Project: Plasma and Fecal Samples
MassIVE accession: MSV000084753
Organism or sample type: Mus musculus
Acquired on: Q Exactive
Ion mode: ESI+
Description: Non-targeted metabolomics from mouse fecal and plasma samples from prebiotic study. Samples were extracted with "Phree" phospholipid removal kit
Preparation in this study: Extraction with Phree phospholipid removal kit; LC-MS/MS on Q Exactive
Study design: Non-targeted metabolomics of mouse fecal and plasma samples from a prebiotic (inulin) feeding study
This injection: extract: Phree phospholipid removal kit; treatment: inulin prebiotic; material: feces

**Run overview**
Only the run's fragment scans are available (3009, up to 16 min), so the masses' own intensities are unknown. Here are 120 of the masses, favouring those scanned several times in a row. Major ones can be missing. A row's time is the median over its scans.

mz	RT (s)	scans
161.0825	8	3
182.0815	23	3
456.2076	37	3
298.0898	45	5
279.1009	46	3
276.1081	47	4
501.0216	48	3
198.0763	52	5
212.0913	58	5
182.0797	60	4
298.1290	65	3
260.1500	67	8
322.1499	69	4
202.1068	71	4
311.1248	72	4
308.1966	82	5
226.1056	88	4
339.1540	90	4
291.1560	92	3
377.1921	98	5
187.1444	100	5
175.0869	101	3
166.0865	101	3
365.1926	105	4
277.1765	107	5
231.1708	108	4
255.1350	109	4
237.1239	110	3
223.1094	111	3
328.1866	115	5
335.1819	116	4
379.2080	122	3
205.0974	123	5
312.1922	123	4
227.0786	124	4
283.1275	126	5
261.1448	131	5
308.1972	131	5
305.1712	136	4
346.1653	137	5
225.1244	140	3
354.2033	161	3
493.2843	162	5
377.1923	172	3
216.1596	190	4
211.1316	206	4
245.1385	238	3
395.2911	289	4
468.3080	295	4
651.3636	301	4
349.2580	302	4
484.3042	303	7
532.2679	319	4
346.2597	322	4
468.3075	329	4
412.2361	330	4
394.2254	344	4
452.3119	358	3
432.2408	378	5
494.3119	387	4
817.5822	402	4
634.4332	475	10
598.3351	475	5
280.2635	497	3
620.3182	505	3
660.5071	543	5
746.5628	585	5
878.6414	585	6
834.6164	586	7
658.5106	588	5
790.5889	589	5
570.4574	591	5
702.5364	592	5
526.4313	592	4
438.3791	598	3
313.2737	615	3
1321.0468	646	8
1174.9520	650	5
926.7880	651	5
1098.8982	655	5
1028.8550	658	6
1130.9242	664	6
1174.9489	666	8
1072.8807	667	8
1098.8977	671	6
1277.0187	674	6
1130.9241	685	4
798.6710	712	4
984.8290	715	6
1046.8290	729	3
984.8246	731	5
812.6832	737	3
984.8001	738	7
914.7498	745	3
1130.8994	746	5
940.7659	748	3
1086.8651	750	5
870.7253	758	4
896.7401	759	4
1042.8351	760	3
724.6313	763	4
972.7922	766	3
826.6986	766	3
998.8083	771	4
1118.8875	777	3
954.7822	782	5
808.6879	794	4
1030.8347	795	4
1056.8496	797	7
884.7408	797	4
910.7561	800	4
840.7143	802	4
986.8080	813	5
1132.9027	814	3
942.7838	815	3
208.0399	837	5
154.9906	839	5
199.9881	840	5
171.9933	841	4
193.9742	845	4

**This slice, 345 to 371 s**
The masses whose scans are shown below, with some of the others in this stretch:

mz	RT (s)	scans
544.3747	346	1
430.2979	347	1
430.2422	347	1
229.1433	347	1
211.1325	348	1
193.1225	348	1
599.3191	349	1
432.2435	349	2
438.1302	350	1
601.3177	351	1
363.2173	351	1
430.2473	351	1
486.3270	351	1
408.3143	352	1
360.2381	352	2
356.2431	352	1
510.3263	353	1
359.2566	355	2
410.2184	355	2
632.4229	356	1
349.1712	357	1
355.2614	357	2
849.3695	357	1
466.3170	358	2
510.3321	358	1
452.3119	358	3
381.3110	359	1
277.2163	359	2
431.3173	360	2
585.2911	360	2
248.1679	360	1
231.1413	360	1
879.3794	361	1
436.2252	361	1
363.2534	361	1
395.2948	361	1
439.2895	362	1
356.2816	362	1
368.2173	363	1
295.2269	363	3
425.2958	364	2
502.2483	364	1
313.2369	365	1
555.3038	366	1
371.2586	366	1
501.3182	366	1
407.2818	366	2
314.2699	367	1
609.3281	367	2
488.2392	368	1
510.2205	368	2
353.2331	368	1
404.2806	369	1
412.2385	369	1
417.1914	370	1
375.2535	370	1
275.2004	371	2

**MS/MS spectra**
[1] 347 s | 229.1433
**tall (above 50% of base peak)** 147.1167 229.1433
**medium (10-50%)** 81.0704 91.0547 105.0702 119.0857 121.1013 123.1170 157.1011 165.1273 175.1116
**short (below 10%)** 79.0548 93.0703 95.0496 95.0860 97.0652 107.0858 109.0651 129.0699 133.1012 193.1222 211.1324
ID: C12H20O4, [M+H]+: FA 12:2;O2 or an isomer (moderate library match). Only the carbons, unsaturation and extra oxygens of the chain are known. Class: fatty acid.
Peaks:
  229.1433 precursor
  193.1222 C12H17O2+
  175.1116 C12H15O+
  165.1273 C11H17O+
  157.1011 C12H13+
  147.1167 C11H15+
  133.1012 C10H13+
  129.0699 C10H9+
  123.1170 C9H15+
  121.1013 C9H13+
  119.0857 C9H11+
  109.0651 C7H9O+
  107.0858 C8H11+
  105.0702 C8H9+
  97.0652 C6H9O+
  95.0860 C7H11+
  95.0496 C6H7O+
  93.0703 C7H9+
  91.0547 C7H7+
  81.0704 C6H9+
  79.0548 C6H7+

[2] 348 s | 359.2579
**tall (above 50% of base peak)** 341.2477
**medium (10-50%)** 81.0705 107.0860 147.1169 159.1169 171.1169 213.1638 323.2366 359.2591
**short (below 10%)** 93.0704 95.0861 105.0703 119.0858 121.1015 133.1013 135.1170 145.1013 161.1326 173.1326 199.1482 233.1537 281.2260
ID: The ion is C23H35O3+. Class: Steroids and steroid derivatives.
Peaks:
  359.2591 precursor
  341.2477 C23H33O2+
  323.2366 C23H31O+
  281.2260 C21H29+
  233.1537 C15H21O2+
  213.1638 C16H21+
  199.1482 C15H19+
  173.1326 C13H17+
  171.1169 C13H15+
  161.1326 C12H17+
  159.1169 C12H15+
  147.1169 C11H15+
  145.1013 C11H13+
  135.1170 C10H15+
  133.1013 C10H13+
  121.1015 C9H13+
  119.0858 C9H11+
  107.0860 C8H11+
  105.0703 C8H9+
  95.0861 C7H11+
  93.0704 C7H9+
  81.0705 C6H9+

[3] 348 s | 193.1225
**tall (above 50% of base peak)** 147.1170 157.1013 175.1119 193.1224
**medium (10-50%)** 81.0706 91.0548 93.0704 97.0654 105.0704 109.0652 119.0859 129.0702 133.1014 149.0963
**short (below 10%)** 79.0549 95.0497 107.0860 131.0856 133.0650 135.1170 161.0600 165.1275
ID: Elutes with scan 1, and together they fit one molecule, C12H20O4, as [M+H]+ there and [M+H-2H2O]+ here. The ion is then C12H17O2+.
Peaks:
  193.1224 precursor
  175.1119 C12H15O+
  165.1275 C11H17O+
  157.1013 C12H13+
  149.0963 C10H13O+
  147.1170 C11H15+
  135.1170 C10H15+
  133.1014 C10H13+
  133.0650 C9H9O+
  131.0856 C10H11+
  129.0702 C10H9+
  119.0859 C9H11+
  109.0652 C7H9O+
  107.0860 C8H11+
  105.0704 C8H9+
  97.0654 C6H9O+
  95.0497 C6H7O+
  93.0704 C7H9+
  91.0548 C7H7+
  81.0706 C6H9+
  79.0549 C6H7+

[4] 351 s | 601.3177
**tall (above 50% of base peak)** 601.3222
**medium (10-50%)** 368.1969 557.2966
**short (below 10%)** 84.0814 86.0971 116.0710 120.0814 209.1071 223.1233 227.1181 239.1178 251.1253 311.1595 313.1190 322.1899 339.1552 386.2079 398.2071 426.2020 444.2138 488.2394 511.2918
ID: By mass alone: 120.0814 C8H10N+, 116.0710 C5H10NO2+, 86.0971 C5H12N+, 84.0814 C5H10N+.

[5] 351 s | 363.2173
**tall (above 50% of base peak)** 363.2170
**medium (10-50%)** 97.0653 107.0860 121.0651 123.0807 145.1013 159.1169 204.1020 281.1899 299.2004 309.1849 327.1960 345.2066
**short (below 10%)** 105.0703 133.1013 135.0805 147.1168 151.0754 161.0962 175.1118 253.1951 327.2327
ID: Likely formula C21H30O5 ([M+H]+, ion C21H31O5+). Class: Steroids and steroid derivatives.
Peaks:
  363.2170 precursor
  345.2066 C21H29O4+
  327.1960 C21H27O3+
  309.1849 C21H25O2+
  299.2004 C20H27O2+
  281.1899 C20H25O+
  253.1951 C19H25+
  175.1118 C12H15O+
  161.0962 C11H13O+
  159.1169 C12H15+
  151.0754 C9H11O2+
  147.1168 C11H15+
  145.1013 C11H13+
  135.0805 C9H11O+
  133.1013 C10H13+
  123.0807 C8H11O+
  121.0651 C8H9O+
  107.0860 C8H11+
  105.0703 C8H9+
  97.0653 C6H9O+
Chance of each structure for C21H30O5 [M+H]+:
  Hydrocortisone, CC12CCC(=O)C=C1CCC1C2C(O)CC2(C)C1CCC2(O)C(=O)CO: 0.13
  6-Hydroxycorticosterone, CC12CCC(=O)C=C1C(O)CC1C2C(O)CC2(C)C(C(=O)CO)CCC12: 0.07
  CC12CCC(=O)C=C1CCC1C2C(O)CC2(C=O)C(C(O)CO)CCC12: 0.06
  CC12CCC(=O)C=C1CCC1C2C(O)CC2(C)C(C(=O)C(O)O)CCC12: 0.05
  none of these: 0.69

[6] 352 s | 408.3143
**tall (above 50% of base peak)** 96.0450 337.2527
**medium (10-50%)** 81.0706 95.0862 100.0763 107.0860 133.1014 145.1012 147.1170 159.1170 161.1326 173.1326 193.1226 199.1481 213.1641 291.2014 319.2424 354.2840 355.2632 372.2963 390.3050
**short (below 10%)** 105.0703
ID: Neutral losses: H2O to 390.3050, 3 H2O to 354.2840. By mass alone: 173.1326 C13H17+, 161.1326 C12H17+, 159.1170 C12H15+, 147.1170 C11H15+, 145.1012 C11H13+, 133.1014 C10H13+, 107.0860 C8H11+, 105.0703 C8H9+, 100.0763 C5H10NO+, 96.0450 C5H6NO+, 95.0862 C7H11+, 81.0706 C6H9+.

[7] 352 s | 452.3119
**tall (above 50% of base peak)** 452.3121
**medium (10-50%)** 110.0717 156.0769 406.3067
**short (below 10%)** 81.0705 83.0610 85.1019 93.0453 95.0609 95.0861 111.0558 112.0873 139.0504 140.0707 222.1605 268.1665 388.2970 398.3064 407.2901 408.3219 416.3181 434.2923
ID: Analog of FA 14:1 amide of histidine; mass difference +88.0524, +C4H8O2. (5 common, 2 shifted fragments) So [M+H]+ of C24H41N3O5. The scaffold is a hypothesis.
Peaks:
  452.3121 precursor
  406.3067 C23H40N3O3+
  156.0769 C6H10N3O2+
  110.0717 C5H8N3+
  95.0861 C7H11+
  95.0609 C5H7N2+
  93.0453 C5H5N2+
  83.0610 C4H7N2+

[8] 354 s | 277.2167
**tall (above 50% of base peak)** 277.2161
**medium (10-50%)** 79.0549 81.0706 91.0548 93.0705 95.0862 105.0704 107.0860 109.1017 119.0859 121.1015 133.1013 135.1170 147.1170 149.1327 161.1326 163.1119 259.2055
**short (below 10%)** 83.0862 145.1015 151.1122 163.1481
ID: The ion is C18H29O2+.
Peaks:
  277.2161 precursor
  259.2055 C18H27O+
  163.1481 C12H19+
  163.1119 C11H15O+
  161.1326 C12H17+
  151.1122 C10H15O+
  149.1327 C11H17+
  147.1170 C11H15+
  145.1015 C11H13+
  135.1170 C10H15+
  133.1013 C10H13+
  121.1015 C9H13+
  119.0859 C9H11+
  109.1017 C8H13+
  107.0860 C8H11+
  105.0704 C8H9+
  95.0862 C7H11+
  93.0705 C7H9+
  91.0548 C7H7+
  83.0862 C6H11+
  81.0706 C6H9+
  79.0549 C6H7+

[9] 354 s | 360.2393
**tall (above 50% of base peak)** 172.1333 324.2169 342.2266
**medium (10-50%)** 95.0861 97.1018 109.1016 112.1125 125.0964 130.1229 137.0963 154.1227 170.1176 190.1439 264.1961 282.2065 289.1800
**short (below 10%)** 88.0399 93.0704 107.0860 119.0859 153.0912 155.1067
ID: Likely formula C18H33NO6 ([M+H]+, ion C18H34NO6+).
Peaks:
  342.2266 C18H32NO5+
  324.2169 C18H30NO4+
  289.1800 C18H25O3+
  282.2065 C16H28NO3+
  264.1961 C16H26NO2+
  190.1439 C9H20NO3+
  172.1333 C9H18NO2+
  170.1176 C9H16NO2+
  155.1067 C9H15O2+
  154.1227 C9H16NO+
  153.0912 C9H13O2+
  137.0963 C9H13O+
  130.1229 C7H16NO+
  125.0964 C8H13O+
  119.0859 C9H11+
  112.1125 C7H14N+
  109.1016 C8H13+
  107.0860 C8H11+
  97.1018 C7H13+
  95.0861 C7H11+
  93.0704 C7H9+
  88.0399 C3H6NO2+

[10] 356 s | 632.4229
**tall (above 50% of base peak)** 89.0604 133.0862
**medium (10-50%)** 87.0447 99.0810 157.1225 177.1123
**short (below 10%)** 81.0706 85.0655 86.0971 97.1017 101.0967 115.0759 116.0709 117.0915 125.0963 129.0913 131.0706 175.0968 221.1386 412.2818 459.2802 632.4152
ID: Likely formula C29H58O13 ([M+NH4]+, ion C29H62NO13+).
Peaks:
  632.4152 precursor
  459.2802 C20H43O11+
  221.1386 C10H21O5+
  177.1123 C8H17O4+
  175.0968 C8H15O4+
  157.1225 C9H17O2+
  133.0862 C6H13O3+
  131.0706 C6H11O3+
  117.0915 C6H13O2+
  101.0967 C6H13O+
  99.0810 C6H11O+
  89.0604 C4H9O2+
  87.0447 C4H7O2+
  81.0706 C6H9+
Chance of each structure for C29H58O13 [M+NH4]+:
  C=CCOCCOCCOCCOCCOCCOCCOCCOCCOCCOCCOCCOCCOCC: 0.23
  none of these: 0.77

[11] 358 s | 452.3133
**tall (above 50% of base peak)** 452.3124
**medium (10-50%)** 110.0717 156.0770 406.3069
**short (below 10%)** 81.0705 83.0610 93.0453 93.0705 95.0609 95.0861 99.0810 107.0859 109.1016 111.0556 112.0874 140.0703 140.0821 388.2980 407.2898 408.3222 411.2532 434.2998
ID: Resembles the [M+H]+ spectrum of FA 14:1 amide of histidine (m/z 364.2595); the precursor differs by +C4H8O2. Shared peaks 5, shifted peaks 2. Formula C24H41N3O5, [M+H]+. The scaffold is a hypothesis.
Peaks:
  452.3124 precursor
  406.3069 C23H40N3O3+
  156.0770 C6H10N3O2+
  110.0717 C5H8N3+
  95.0861 C7H11+
  95.0609 C5H7N2+
  93.0453 C5H5N2+
  83.0610 C4H7N2+

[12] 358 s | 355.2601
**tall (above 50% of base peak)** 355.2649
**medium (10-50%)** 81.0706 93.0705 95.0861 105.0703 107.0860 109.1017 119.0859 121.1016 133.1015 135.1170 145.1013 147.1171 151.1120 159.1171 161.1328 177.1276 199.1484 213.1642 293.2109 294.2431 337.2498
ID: Candidate ion formulas, none certain: C19H35N2O4+, score 0.89. If right, neutral C19H34N2O4, [M+H]+. Under C19H35N2O4+: assigned ions: 337.2498 C19H33N2O3+, 294.2431 C18H32NO2+, 293.2109 C18H29O3+, 213.1642 C16H21+, 177.1276 C12H17O+, 161.1328 C12H17+, 159.1171 C12H15+, 151.1120 C10H15O+, 147.1171 C11H15+, 145.1013 C11H13+, 135.1170 C10H15+, 133.1015 C10H13+, 121.1016 C9H13+, 119.0859 C9H11+, 109.1017 C8H13+, 107.0860 C8H11+, 105.0703 C8H9+, 95.0861 C7H11+, 93.0705 C7H9+, 81.0706 C6H9+. Neutral losses: H2O to 337.2498.

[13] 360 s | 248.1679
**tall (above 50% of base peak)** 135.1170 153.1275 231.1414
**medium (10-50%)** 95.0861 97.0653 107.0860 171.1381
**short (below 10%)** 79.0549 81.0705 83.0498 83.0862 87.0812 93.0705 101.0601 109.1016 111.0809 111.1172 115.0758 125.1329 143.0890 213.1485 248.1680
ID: The ion is C12H26NO2S+.
Peaks:
  248.1680 precursor
  231.1414 C12H23O2S+
  171.1381 C10H19O2+
  153.1275 C10H17O+
  143.0890 C8H15S+
  135.1170 C10H15+
  111.1172 C8H15+
  111.0809 C7H11O+
  109.1016 C8H13+
  107.0860 C8H11+
  97.0653 C6H9O+
  95.0861 C7H11+
  93.0705 C7H9+
  83.0862 C6H11+
  81.0705 C6H9+

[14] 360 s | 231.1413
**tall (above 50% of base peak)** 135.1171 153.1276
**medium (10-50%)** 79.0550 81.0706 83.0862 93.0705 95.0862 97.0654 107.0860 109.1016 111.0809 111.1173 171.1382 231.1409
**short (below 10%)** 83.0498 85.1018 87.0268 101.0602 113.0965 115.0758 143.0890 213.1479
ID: The ion is C12H23O2S+.
Peaks:
  231.1409 precursor
  171.1382 C10H19O2+
  153.1276 C10H17O+
  143.0890 C8H15S+
  135.1171 C10H15+
  115.0758 C6H11O2+
  111.1173 C8H15+
  111.0809 C7H11O+
  109.1016 C8H13+
  107.0860 C8H11+
  97.0654 C6H9O+
  95.0862 C7H11+
  93.0705 C7H9+
  83.0862 C6H11+
  83.0498 C5H7O+
  81.0706 C6H9+
  79.0550 C6H7+

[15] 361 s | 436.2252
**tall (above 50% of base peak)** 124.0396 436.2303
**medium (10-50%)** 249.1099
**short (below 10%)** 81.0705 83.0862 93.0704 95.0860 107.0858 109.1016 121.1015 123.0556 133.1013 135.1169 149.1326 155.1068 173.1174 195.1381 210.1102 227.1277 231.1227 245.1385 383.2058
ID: By mass alone: 124.0396 C6H6NO2+, 123.0556 C6H7N2O+, 109.1016 C8H13+, 81.0705 C6H9+.

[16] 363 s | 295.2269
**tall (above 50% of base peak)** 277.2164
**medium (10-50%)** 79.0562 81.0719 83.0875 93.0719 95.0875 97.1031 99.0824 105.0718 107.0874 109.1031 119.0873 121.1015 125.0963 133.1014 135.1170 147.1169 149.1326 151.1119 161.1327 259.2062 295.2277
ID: The ion is C18H31O3+.
Peaks:
  295.2277 precursor
  277.2164 C18H29O2+
  259.2062 C18H27O+
  161.1327 C12H17+
  151.1119 C10H15O+
  149.1326 C11H17+
  147.1169 C11H15+
  135.1170 C10H15+
  133.1014 C10H13+
  125.0963 C8H13O+
  121.1015 C9H13+

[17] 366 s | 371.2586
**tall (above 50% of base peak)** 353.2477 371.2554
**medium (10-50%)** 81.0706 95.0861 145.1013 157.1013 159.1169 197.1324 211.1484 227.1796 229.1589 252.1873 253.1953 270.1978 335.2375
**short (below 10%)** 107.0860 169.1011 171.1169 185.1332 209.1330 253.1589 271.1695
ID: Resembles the [M+H-2H2O]+ spectrum of 3a,4b,7a-trihydroxy-5b-cholanoic acid (CC(CCC(=O)O)C1CCC2C3C(O)CC4C(O)C(O)CCC4(C)C3CCC12C, m/z 373.2737); the precursor differs by -H2. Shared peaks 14, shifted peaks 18. Ion formula C24H35O3+. The link is tentative.
Peaks:
  371.2554 precursor
  353.2477 C24H33O2+
  335.2375 C24H31O+
  253.1953 C19H25+
  252.1873 C19H24+•
  229.1589 C16H21O+
  227.1796 C17H23+
  211.1484 C16H19+
  209.1330 C16H17+
  197.1324 C15H17+
  185.1332 C14H17+
  171.1169 C13H15+
  169.1011 C13H13+
  159.1169 C12H15+
  157.1013 C12H13+
  145.1013 C11H13+
  107.0860 C8H11+
  95.0861 C7H11+

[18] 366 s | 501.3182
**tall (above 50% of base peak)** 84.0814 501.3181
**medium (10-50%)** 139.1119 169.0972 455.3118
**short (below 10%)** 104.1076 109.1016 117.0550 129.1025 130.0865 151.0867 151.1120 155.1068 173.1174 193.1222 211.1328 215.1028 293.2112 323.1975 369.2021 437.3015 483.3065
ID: Candidate ion formulas, none certain: C25H45N2O8+, score 0.80. If right, neutral C25H44N2O8, [M+H]+. Under C25H45N2O8+: assigned ions: 455.3118 C24H43N2O6+, 437.3015 C24H41N2O5+, 293.2112 C18H29O3+, 215.1028 C9H15N2O4+, 211.1328 C12H19O3+, 173.1174 C9H17O3+, 169.0972 C8H13N2O2+, 139.1119 C9H15O+, 117.0550 C5H9O3+, 109.1016 C8H13+, 84.0814 C5H10N+. Neutral losses: CH2O2 to 455.3118.

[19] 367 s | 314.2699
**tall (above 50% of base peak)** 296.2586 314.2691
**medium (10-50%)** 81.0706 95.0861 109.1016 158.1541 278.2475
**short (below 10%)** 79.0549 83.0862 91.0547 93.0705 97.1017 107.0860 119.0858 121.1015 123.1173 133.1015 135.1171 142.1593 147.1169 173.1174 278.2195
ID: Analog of FA 18:2;O; mass difference +17.0265, +H3N. 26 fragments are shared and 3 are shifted. Ion formula C18H36NO3+. The scaffold is a hypothesis.
Peaks:
  314.2691 precursor
  296.2586 C18H34NO2+
  278.2475 C18H32NO+
  147.1169 C11H15+
  135.1171 C10H15+
  133.1015 C10H13+
  123.1173 C9H15+
  121.1015 C9H13+
  119.0858 C9H11+
  109.1016 C8H13+
  107.0860 C8H11+
  97.1017 C7H13+
  95.0861 C7H11+
  93.0705 C7H9+
  83.0862 C6H11+
  81.0706 C6H9+
  79.0549 C6H7+

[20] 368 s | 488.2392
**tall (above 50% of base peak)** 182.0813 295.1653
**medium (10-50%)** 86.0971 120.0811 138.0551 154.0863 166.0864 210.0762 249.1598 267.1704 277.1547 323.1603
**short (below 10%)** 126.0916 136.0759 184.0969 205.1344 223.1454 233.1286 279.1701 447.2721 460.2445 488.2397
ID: Candidate ion formulas, none certain: C25H34N3O7+, score 0.73. If right, neutral C25H33N3O7, [M+H]+. Under C25H34N3O7+: fragment formulas: 460.2445 C24H34N3O6+, 323.1603 C16H23N2O5+, 295.1653 C15H23N2O4+, 279.1701 C15H23N2O3+, 277.1547 C15H21N2O3+, 267.1704 C14H23N2O3+, 249.1598 C14H21N2O2+, 233.1286 C13H17N2O2+, 210.0762 C10H12NO4+, 184.0969 C9H14NO3+, 182.0813 C9H12NO3+, 166.0864 C9H12NO2+, 154.0863 C8H12NO2+, 138.0551 C7H8NO2+, 136.0759 C8H10NO+, 120.0811 C8H10N+, 86.0971 C5H12N+.

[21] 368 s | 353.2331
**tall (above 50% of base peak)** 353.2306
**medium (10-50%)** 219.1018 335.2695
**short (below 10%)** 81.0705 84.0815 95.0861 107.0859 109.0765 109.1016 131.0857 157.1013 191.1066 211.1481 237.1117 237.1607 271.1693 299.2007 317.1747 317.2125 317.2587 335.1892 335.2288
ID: Neutral losses: 2 H2O to 317.2125. By mass alone: 131.0857 C10H11+, 109.1016 C8H13+, 109.0765 C6H9N2+, 107.0859 C8H11+, 95.0861 C7H11+, 84.0815 C5H10N+, 81.0705 C6H9+.

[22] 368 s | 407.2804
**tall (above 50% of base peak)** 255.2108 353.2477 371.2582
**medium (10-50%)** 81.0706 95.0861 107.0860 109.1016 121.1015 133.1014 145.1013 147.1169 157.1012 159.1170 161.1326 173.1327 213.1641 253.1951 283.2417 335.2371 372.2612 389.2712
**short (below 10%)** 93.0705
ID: Likely formula C24H38O5 ([M+H]+, ion C24H39O5+). Class: Steroids and steroid derivatives.
Peaks:
  389.2712 C24H37O4+
  371.2582 C24H35O3+
  353.2477 C24H33O2+
  335.2371 C24H31O+
  283.2417 C21H31+
  255.2108 C19H27+
  213.1641 C16H21+
  173.1327 C13H17+
  161.1326 C12H17+
  159.1170 C12H15+
  157.1012 C12H13+
  147.1169 C11H15+
  145.1013 C11H13+
  133.1014 C10H13+
  121.1015 C9H13+
  109.1016 C8H13+
  107.0860 C8H11+
  95.0861 C7H11+
  93.0705 C7H9+
  81.0706 C6H9+

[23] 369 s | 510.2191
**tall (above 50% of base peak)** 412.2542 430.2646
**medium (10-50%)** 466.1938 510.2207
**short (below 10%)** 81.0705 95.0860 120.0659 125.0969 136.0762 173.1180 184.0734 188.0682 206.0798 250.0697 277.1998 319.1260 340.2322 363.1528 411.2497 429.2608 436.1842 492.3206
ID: Neutral losses: SO3 to 430.2646. By mass alone: 120.0659 C4H10NO3+.

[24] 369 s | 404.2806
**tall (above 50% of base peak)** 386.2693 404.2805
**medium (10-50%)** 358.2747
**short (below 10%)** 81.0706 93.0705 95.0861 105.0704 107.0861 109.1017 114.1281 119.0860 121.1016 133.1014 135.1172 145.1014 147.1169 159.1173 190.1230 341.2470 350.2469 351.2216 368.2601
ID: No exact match. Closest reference: 14 alpha-hydroxytestosterone, CC12CCC(=O)C=C1CCC1C2CCC2(C)C(O)CCC12O ([M+H]+ 305.2111), shifted by +99.0684 (+C5H9NO). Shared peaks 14, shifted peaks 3. So [M+H]+ of C24H37NO4. The formula is firmer than the structure.
Peaks:
  404.2805 precursor
  386.2693 C24H36NO3+
  368.2601 C24H34NO2+
  350.2469 C24H32NO+
  159.1173 C12H15+
  147.1169 C11H15+
  145.1014 C11H13+
  133.1014 C10H13+
  119.0860 C9H11+
  109.1017 C8H13+
  107.0861 C8H11+
  105.0704 C8H9+
  95.0861 C7H11+
  93.0705 C7H9+
  81.0706 C6H9+

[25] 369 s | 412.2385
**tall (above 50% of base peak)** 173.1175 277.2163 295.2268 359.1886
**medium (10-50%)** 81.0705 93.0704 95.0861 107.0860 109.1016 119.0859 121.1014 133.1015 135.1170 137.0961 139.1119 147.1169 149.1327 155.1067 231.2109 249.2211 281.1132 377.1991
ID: Likely formula C18H34O7S ([M+NH4]+, ion C18H38NO7S+).
Peaks:
  377.1991 C18H33O6S+
  359.1886 C18H31O5S+
  249.2211 C17H29O+
  231.2109 C17H27+
  173.1175 C9H17O3+
  155.1067 C9H15O2+
  149.1327 C11H17+
  147.1169 C11H15+
  139.1119 C9H15O+
  137.0961 C9H13O+
  135.1170 C10H15+
  133.1015 C10H13+
  121.1014 C9H13+
  119.0859 C9H11+
  109.1016 C8H13+
  107.0860 C8H11+
  95.0861 C7H11+
  93.0704 C7H9+
  81.0705 C6H9+

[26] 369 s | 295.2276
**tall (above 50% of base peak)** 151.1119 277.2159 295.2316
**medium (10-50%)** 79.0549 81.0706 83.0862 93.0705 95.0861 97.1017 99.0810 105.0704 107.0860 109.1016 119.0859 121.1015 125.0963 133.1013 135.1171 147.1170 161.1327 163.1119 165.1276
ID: Level 3: C18H30O3 | [M+H]+ | FA 18:3;O or isomer.
Peaks:
  277.2159 C18H29O2+
  165.1276 C11H17O+
  163.1119 C11H15O+
  161.1327 C12H17+
  151.1119 C10H15O+
  147.1170 C11H15+
  135.1171 C10H15+
  133.1013 C10H13+
  121.1015 C9H13+
  119.0859 C9H11+
  109.1016 C8H13+
  107.0860 C8H11+
  105.0704 C8H9+
  99.0810 C6H11O+
  97.1017 C7H13+
  95.0861 C7H11+
  93.0705 C7H9+
  83.0862 C6H11+
  81.0706 C6H9+
  79.0549 C6H7+

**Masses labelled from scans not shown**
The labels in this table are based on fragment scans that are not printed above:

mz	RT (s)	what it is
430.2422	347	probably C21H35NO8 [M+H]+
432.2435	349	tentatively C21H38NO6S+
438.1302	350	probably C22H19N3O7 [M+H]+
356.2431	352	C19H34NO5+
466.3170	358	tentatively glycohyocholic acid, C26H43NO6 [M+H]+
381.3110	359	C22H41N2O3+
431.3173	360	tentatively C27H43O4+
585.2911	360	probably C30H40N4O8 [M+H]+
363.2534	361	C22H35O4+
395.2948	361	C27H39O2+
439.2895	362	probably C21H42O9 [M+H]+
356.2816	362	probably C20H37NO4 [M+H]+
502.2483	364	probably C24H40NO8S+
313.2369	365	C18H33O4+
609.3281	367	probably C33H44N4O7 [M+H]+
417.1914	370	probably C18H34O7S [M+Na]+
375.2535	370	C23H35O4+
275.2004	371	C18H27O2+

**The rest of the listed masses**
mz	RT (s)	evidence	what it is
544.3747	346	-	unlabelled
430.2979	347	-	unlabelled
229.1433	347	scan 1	tentatively FA 12:2;O2 or an isomer, C12H20O4 [M+H]+
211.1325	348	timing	probably [M+H-H2O]+ of the molecule that gives 229.1433 (tentatively FA 12:2;O2 or an isomer)
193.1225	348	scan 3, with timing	probably [M+H-2H2O]+ of the molecule that gives 229.1433 (tentatively FA 12:2;O2 or an isomer)
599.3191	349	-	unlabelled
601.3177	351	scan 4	unlabelled
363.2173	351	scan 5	probably C21H30O5 [M+H]+
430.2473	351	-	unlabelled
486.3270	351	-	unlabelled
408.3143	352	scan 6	unlabelled
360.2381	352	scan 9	probably C18H33NO6 [M+H]+
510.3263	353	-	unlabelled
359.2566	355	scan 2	C23H35O3+
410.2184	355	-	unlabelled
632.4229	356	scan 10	probably C29H58O13 [M+NH4]+
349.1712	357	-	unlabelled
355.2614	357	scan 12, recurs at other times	unlabelled (perhaps background, or a peak's tail)
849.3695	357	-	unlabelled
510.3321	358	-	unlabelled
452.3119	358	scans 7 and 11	probably C24H41N3O5 [M+H]+
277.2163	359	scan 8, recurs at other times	C18H29O2+ (perhaps background, or a peak's tail)
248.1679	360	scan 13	C12H26NO2S+
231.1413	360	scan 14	C12H23O2S+
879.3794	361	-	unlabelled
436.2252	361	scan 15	unlabelled
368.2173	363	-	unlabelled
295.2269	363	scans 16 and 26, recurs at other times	tentatively FA 18:3;O or an isomer, C18H30O3 [M+H]+ (perhaps background, or a peak's tail)
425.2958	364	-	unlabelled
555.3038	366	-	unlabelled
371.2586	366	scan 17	C24H35O3+
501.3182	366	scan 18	unlabelled
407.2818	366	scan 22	probably C24H38O5 [M+H]+
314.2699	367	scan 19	C18H36NO3+
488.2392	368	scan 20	unlabelled
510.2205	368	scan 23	unlabelled
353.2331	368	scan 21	unlabelled
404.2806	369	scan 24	probably C24H37NO4 [M+H]+
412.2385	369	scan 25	probably C18H34O7S [M+NH4]+

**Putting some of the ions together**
- At 347 s, 3 masses probably come from one molecule, tentatively FA 12:2;O2 or an isomer (C12H20O4): 229.1433 [M+H]+, 211.1325 [M+H-H2O]+ and 193.1225 [M+H-2H2O]+.